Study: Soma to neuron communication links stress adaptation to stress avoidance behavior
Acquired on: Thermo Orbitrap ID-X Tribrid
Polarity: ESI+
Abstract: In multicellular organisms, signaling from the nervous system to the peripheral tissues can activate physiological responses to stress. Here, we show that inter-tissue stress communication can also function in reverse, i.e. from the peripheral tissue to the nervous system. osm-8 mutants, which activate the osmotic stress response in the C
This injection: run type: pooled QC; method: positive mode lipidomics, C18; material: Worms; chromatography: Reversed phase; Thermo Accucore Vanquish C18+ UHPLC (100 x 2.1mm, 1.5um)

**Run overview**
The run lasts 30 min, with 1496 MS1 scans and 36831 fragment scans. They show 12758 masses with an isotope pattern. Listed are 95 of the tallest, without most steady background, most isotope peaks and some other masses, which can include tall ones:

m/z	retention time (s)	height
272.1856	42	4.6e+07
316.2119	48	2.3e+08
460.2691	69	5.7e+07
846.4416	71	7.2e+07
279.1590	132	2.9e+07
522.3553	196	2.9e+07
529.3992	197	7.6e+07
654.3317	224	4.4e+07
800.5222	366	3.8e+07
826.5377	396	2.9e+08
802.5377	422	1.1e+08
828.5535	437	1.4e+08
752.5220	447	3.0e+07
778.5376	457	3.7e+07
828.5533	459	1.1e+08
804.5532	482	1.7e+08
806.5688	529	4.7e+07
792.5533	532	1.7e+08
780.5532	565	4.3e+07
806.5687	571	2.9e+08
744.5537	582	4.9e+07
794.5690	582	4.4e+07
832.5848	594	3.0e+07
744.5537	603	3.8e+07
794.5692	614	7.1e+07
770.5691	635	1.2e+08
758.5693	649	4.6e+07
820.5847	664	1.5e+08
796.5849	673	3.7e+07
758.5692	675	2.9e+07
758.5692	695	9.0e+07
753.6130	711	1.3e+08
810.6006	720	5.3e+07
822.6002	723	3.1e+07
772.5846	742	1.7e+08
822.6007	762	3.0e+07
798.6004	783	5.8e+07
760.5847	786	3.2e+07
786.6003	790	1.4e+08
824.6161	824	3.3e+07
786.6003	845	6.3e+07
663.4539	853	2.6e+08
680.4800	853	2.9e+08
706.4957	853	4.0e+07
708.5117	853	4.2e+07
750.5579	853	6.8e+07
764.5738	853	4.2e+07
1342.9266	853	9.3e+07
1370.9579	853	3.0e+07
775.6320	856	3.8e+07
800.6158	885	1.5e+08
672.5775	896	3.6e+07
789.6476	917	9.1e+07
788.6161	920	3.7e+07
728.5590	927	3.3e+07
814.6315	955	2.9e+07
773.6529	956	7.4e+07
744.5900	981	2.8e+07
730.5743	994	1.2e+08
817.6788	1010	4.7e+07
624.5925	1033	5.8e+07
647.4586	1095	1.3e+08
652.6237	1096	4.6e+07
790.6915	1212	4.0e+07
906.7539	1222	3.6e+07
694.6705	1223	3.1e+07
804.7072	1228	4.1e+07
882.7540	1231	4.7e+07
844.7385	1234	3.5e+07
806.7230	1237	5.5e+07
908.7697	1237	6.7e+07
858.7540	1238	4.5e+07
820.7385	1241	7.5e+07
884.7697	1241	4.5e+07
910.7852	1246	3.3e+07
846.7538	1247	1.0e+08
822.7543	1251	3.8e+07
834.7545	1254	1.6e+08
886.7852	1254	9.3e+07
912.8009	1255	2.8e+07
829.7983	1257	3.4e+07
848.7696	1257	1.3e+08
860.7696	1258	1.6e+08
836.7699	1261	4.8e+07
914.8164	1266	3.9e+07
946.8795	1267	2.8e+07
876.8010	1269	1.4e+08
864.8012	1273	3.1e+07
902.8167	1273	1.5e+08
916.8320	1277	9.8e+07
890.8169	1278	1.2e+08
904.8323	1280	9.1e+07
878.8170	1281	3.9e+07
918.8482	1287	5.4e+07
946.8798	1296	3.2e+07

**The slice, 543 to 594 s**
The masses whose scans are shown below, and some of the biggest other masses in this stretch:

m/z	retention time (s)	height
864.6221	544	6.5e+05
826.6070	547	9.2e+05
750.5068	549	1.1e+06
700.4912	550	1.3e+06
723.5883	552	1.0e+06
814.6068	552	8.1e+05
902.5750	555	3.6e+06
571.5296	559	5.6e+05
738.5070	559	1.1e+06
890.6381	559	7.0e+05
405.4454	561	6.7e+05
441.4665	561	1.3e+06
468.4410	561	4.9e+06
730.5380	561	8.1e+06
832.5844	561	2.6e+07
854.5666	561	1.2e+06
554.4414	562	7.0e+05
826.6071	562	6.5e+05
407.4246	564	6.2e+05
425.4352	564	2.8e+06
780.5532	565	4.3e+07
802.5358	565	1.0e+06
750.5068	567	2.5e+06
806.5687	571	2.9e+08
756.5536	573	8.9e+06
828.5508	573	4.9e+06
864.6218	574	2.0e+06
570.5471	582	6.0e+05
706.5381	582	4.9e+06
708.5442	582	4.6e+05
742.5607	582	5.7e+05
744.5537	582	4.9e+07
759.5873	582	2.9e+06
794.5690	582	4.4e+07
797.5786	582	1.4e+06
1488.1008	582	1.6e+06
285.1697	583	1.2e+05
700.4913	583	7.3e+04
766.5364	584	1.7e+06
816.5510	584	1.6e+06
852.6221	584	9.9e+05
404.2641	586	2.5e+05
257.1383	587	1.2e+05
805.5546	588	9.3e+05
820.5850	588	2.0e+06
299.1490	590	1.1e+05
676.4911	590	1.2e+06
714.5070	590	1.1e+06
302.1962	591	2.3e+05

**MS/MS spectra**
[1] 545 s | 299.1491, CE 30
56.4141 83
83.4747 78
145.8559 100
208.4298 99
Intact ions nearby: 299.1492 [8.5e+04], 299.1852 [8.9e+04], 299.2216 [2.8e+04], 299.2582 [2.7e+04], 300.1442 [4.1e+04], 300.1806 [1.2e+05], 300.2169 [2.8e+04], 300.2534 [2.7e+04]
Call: Ion formula probably C15H23O6+. This ion alone may not settle the call. Much of the strong signal is not assigned to this ion. The spectrum may be mixed.

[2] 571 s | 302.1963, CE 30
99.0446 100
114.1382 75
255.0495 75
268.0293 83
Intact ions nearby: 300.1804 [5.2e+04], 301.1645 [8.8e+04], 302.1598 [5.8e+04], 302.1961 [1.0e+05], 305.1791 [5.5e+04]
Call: Ion formula probably C15H28NO5+. Much of the strong signal is not assigned to this ion.

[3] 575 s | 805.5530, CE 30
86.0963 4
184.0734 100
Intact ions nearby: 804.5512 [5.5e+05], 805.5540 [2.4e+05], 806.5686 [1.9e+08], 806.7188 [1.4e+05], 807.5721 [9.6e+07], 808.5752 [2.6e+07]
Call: Ion formula probably C44H80NNaO8P+. The selected precursor is its M+1 isotope peak. The spectrum may be mixed.

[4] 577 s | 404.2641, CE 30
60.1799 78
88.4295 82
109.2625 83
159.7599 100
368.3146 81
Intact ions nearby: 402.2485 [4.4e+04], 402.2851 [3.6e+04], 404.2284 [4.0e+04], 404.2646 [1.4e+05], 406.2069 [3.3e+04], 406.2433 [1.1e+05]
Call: Ion formula probably C20H38NO7+. A better scan would help confirm this. Much of the strong signal is not assigned to this ion.

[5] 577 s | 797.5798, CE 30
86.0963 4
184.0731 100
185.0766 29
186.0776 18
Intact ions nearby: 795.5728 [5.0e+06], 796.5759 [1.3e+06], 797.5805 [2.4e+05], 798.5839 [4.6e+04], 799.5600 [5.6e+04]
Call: Probably PC 36:5, C44H78NO8P, as [M+NH4]+.
Peak assignments: 86.0963 C5H12N+ | 184.0731 C5H15NO4P+

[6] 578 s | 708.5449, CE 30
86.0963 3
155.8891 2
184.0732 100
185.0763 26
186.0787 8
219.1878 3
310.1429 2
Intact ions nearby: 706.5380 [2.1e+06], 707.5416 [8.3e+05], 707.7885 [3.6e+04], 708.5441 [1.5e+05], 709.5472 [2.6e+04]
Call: Probably PC 30:0, C38H76NO8P, as [M+H]+. The selected precursor is its M+2 isotope peak.

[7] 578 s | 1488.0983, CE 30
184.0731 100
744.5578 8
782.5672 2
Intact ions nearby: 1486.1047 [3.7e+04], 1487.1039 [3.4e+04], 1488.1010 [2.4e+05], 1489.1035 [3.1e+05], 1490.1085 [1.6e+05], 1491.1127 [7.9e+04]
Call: Ion formula probably C82H157N2O16P2+.
Peak assignments: 184.0731 C5H15NO4P+

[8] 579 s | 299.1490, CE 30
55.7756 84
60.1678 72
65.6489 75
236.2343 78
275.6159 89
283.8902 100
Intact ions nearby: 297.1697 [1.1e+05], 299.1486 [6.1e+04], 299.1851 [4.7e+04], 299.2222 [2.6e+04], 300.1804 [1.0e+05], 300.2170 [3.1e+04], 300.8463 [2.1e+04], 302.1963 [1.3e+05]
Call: Ion formula probably C15H23O6+. This ion alone may not settle the call. Much of the strong signal is not assigned to this ion. The spectrum may be mixed.

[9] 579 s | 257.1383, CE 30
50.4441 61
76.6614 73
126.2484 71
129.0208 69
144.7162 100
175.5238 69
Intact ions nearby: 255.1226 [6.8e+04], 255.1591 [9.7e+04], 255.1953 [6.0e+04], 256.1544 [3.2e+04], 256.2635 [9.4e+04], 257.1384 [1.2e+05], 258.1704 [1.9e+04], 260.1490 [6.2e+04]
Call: Ion formula probably C13H21O5+. This ion alone may not settle the call. Much of the strong signal is not assigned to this ion.

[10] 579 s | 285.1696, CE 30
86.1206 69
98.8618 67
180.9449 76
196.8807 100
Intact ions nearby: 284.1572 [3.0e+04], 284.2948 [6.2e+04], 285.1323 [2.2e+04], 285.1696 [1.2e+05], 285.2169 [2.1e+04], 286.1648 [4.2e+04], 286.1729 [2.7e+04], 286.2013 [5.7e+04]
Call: Ion formula probably C15H25O5+. This ion alone may not settle the call. Much of the strong signal is not assigned to this ion.

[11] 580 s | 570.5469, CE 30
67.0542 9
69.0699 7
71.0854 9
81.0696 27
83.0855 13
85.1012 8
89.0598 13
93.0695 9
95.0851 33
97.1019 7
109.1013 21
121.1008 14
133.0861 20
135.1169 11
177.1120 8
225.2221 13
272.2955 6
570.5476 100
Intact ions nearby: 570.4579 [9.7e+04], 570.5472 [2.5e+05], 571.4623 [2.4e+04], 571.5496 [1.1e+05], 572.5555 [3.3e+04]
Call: Small ions: 135.1169 C10H15+, 133.0861 C6H13O3+, 121.1008 C9H13+, 109.1013 C8H13+, 95.0851 C7H11+, 93.0695 C7H9+, 89.0598 C4H9O2+, 85.1012 C6H13+, 83.0855 C6H11+, 81.0696 C6H9+, 71.0854 C5H11+, 69.0699 C5H9+, 67.0542 C5H7+.

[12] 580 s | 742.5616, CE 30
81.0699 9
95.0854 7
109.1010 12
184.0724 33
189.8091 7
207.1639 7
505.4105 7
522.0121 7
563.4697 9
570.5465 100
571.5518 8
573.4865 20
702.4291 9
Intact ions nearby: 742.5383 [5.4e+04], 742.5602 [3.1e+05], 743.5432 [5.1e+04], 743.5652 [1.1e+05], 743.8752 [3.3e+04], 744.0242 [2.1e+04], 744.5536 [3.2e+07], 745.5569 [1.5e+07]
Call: Small ions: 109.1010 C8H13+, 95.0854 C7H11+, 81.0699 C6H9+.

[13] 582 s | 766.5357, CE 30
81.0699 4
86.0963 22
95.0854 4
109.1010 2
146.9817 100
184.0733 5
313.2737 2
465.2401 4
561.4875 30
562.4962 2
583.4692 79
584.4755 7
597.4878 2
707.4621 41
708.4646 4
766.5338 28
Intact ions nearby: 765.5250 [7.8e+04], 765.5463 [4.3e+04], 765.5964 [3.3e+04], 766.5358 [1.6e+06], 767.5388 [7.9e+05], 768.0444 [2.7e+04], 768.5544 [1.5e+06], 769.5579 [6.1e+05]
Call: Ion C41H78NNaO8P+, likely [M+Na]+ of C41H78NO8P; structure open. Class: Glycerophospholipids.
Peak assignments: 86.0963 C5H12N+ | 95.0854 C7H11+ | 146.9817 C2H5NaO4P+ | 561.4875 C36H65O4+ | 707.4621 C38H69NaO8P+ loss of C3H9N | 766.5338 C41H78NNaO8P+ precursor

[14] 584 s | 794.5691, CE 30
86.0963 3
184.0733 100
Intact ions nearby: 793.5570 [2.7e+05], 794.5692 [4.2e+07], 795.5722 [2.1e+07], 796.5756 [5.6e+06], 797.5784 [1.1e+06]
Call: Ion C45H81NO8P+, likely [M+H]+ of C45H80NO8P; structure open.
Peak assignments: 184.0733 C5H15NO4P+

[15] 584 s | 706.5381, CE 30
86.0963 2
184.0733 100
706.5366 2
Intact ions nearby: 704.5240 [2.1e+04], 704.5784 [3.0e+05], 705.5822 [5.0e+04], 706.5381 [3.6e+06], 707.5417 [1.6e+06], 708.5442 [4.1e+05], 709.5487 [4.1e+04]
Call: Ion C38H77NO8P+, likely [M+H]+ of C38H76NO8P; structure open.
Peak assignments: 184.0733 C5H15NO4P+ | 706.5366 C38H77NO8P+ precursor

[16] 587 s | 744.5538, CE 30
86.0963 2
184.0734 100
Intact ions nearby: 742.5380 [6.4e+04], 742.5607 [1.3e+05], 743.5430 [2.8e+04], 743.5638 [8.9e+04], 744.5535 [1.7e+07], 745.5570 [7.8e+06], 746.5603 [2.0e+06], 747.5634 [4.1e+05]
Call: Ion C41H79NO8P+, likely [M+H]+ of C41H78NO8P; structure open. Class: Glycerophospholipids.
Peak assignments: 184.0734 C5H15NO4P+

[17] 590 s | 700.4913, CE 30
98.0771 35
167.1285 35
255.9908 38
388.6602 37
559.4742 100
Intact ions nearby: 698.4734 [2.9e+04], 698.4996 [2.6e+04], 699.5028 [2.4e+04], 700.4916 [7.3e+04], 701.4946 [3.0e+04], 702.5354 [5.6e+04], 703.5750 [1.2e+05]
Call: Level 3: PE 33:3 | C38H70NO8P | [M+H]+. Sum composition; the individual chains are not resolved.

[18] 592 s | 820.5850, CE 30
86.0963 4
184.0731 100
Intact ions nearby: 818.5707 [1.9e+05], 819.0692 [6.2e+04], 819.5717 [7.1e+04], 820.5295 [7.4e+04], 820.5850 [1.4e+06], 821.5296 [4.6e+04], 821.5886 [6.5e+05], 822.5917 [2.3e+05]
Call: Ion C47H83NO8P+, likely [M+H]+ of C47H82NO8P; structure open.
Peak assignments: 184.0731 C5H15NO4P+

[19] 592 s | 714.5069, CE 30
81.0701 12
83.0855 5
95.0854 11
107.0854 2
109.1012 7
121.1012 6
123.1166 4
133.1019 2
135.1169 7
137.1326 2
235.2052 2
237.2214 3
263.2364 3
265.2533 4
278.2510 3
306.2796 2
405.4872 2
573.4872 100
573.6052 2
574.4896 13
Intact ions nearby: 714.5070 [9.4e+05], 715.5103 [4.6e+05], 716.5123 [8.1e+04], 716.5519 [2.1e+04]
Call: Level 3: PE 34:3 | C39H72NO8P | [M+H]+.
Peak assignments: 81.0701 C6H9+ | 83.0855 C6H11+ | 95.0854 C7H11+ | 109.1012 C8H13+ | 121.1012 C9H13+ | 135.1169 C10H15+ | 573.4872 C37H65O4+ loss of C2H8NO4P

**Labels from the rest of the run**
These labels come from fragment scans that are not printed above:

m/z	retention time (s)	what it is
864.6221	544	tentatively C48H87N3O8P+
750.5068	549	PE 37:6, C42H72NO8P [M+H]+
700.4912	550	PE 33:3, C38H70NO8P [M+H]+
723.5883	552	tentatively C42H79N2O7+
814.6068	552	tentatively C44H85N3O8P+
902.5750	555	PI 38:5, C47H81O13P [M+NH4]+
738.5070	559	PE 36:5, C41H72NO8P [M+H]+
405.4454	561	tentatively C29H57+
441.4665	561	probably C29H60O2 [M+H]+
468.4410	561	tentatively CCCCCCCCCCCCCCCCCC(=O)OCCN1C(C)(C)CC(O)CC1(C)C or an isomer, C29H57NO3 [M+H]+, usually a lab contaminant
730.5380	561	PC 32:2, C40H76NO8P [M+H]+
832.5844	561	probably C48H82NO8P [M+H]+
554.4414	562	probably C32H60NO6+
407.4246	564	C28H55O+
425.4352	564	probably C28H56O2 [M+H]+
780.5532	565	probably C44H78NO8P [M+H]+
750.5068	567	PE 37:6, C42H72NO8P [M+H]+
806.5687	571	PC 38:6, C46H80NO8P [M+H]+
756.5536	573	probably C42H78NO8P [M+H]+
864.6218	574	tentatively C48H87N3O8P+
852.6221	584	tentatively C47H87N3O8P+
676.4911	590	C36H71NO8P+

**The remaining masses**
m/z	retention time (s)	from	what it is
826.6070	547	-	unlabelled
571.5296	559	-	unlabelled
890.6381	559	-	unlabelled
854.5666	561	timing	probably [M+Na]+ of the molecule that gives 832.5844 (C48H82NO8P)
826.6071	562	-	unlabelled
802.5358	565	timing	probably [M+Na]+ of the molecule that gives 780.5532 (C44H78NO8P)
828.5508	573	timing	probably [M+Na]+ of the molecule that gives 806.5687 (PC 38:6)
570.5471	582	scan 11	unlabelled
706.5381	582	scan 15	probably C38H76NO8P [M+H]+
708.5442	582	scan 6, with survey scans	probably an isotope peak of 706.5381
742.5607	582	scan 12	unlabelled
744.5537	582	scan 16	probably C41H78NO8P [M+H]+
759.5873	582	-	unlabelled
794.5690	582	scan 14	probably C45H80NO8P [M+H]+
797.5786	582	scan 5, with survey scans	probably an isotope peak of 794.5690, and not the ion that its scan alone suggests
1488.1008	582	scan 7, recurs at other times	tentatively C82H157N2O16P2+ (perhaps background, or a peak's tail)
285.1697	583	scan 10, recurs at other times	tentatively C15H25O5+ (the spectrum may be mixed) (perhaps background, or a peak's tail)
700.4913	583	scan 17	PE 33:3, C38H70NO8P [M+H]+
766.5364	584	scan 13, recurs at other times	probably C41H78NO8P [M+Na]+ (perhaps background, or a peak's tail)
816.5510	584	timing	probably [M+Na]+ of the molecule that gives 794.5690 (C45H80NO8P)
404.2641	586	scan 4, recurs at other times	tentatively C20H38NO7+ (the spectrum may be mixed) (perhaps background, or a peak's tail)
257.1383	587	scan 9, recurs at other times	tentatively C13H21O5+ (the spectrum may be mixed) (perhaps background, or a peak's tail)
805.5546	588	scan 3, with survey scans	probably an isotope peak of 804.5511
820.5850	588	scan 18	probably C47H82NO8P [M+H]+
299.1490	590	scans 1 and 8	tentatively C15H23O6+ (the spectrum may be mixed)
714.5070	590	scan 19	PE 34:3, C39H72NO8P [M+H]+
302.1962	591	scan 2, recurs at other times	tentatively C15H28NO5+ (the spectrum may be mixed) (perhaps background, or a peak's tail)

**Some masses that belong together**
- At 561 s, 2 masses probably come from one molecule, C48H82NO8P: 832.5844 [M+H]+ and 854.5666 [M+Na]+.
- At 565 s, 2 masses probably come from one molecule, C44H78NO8P: 780.5532 [M+H]+ and 802.5358 [M+Na]+.
- At 571 s, 2 masses probably come from one molecule, PC 38:6 (C46H80NO8P): 806.5687 [M+H]+ and 828.5508 [M+Na]+.
- At 582 s, 2 masses probably come from one molecule, C45H80NO8P: 794.5690 [M+H]+ and 816.5510 [M+Na]+.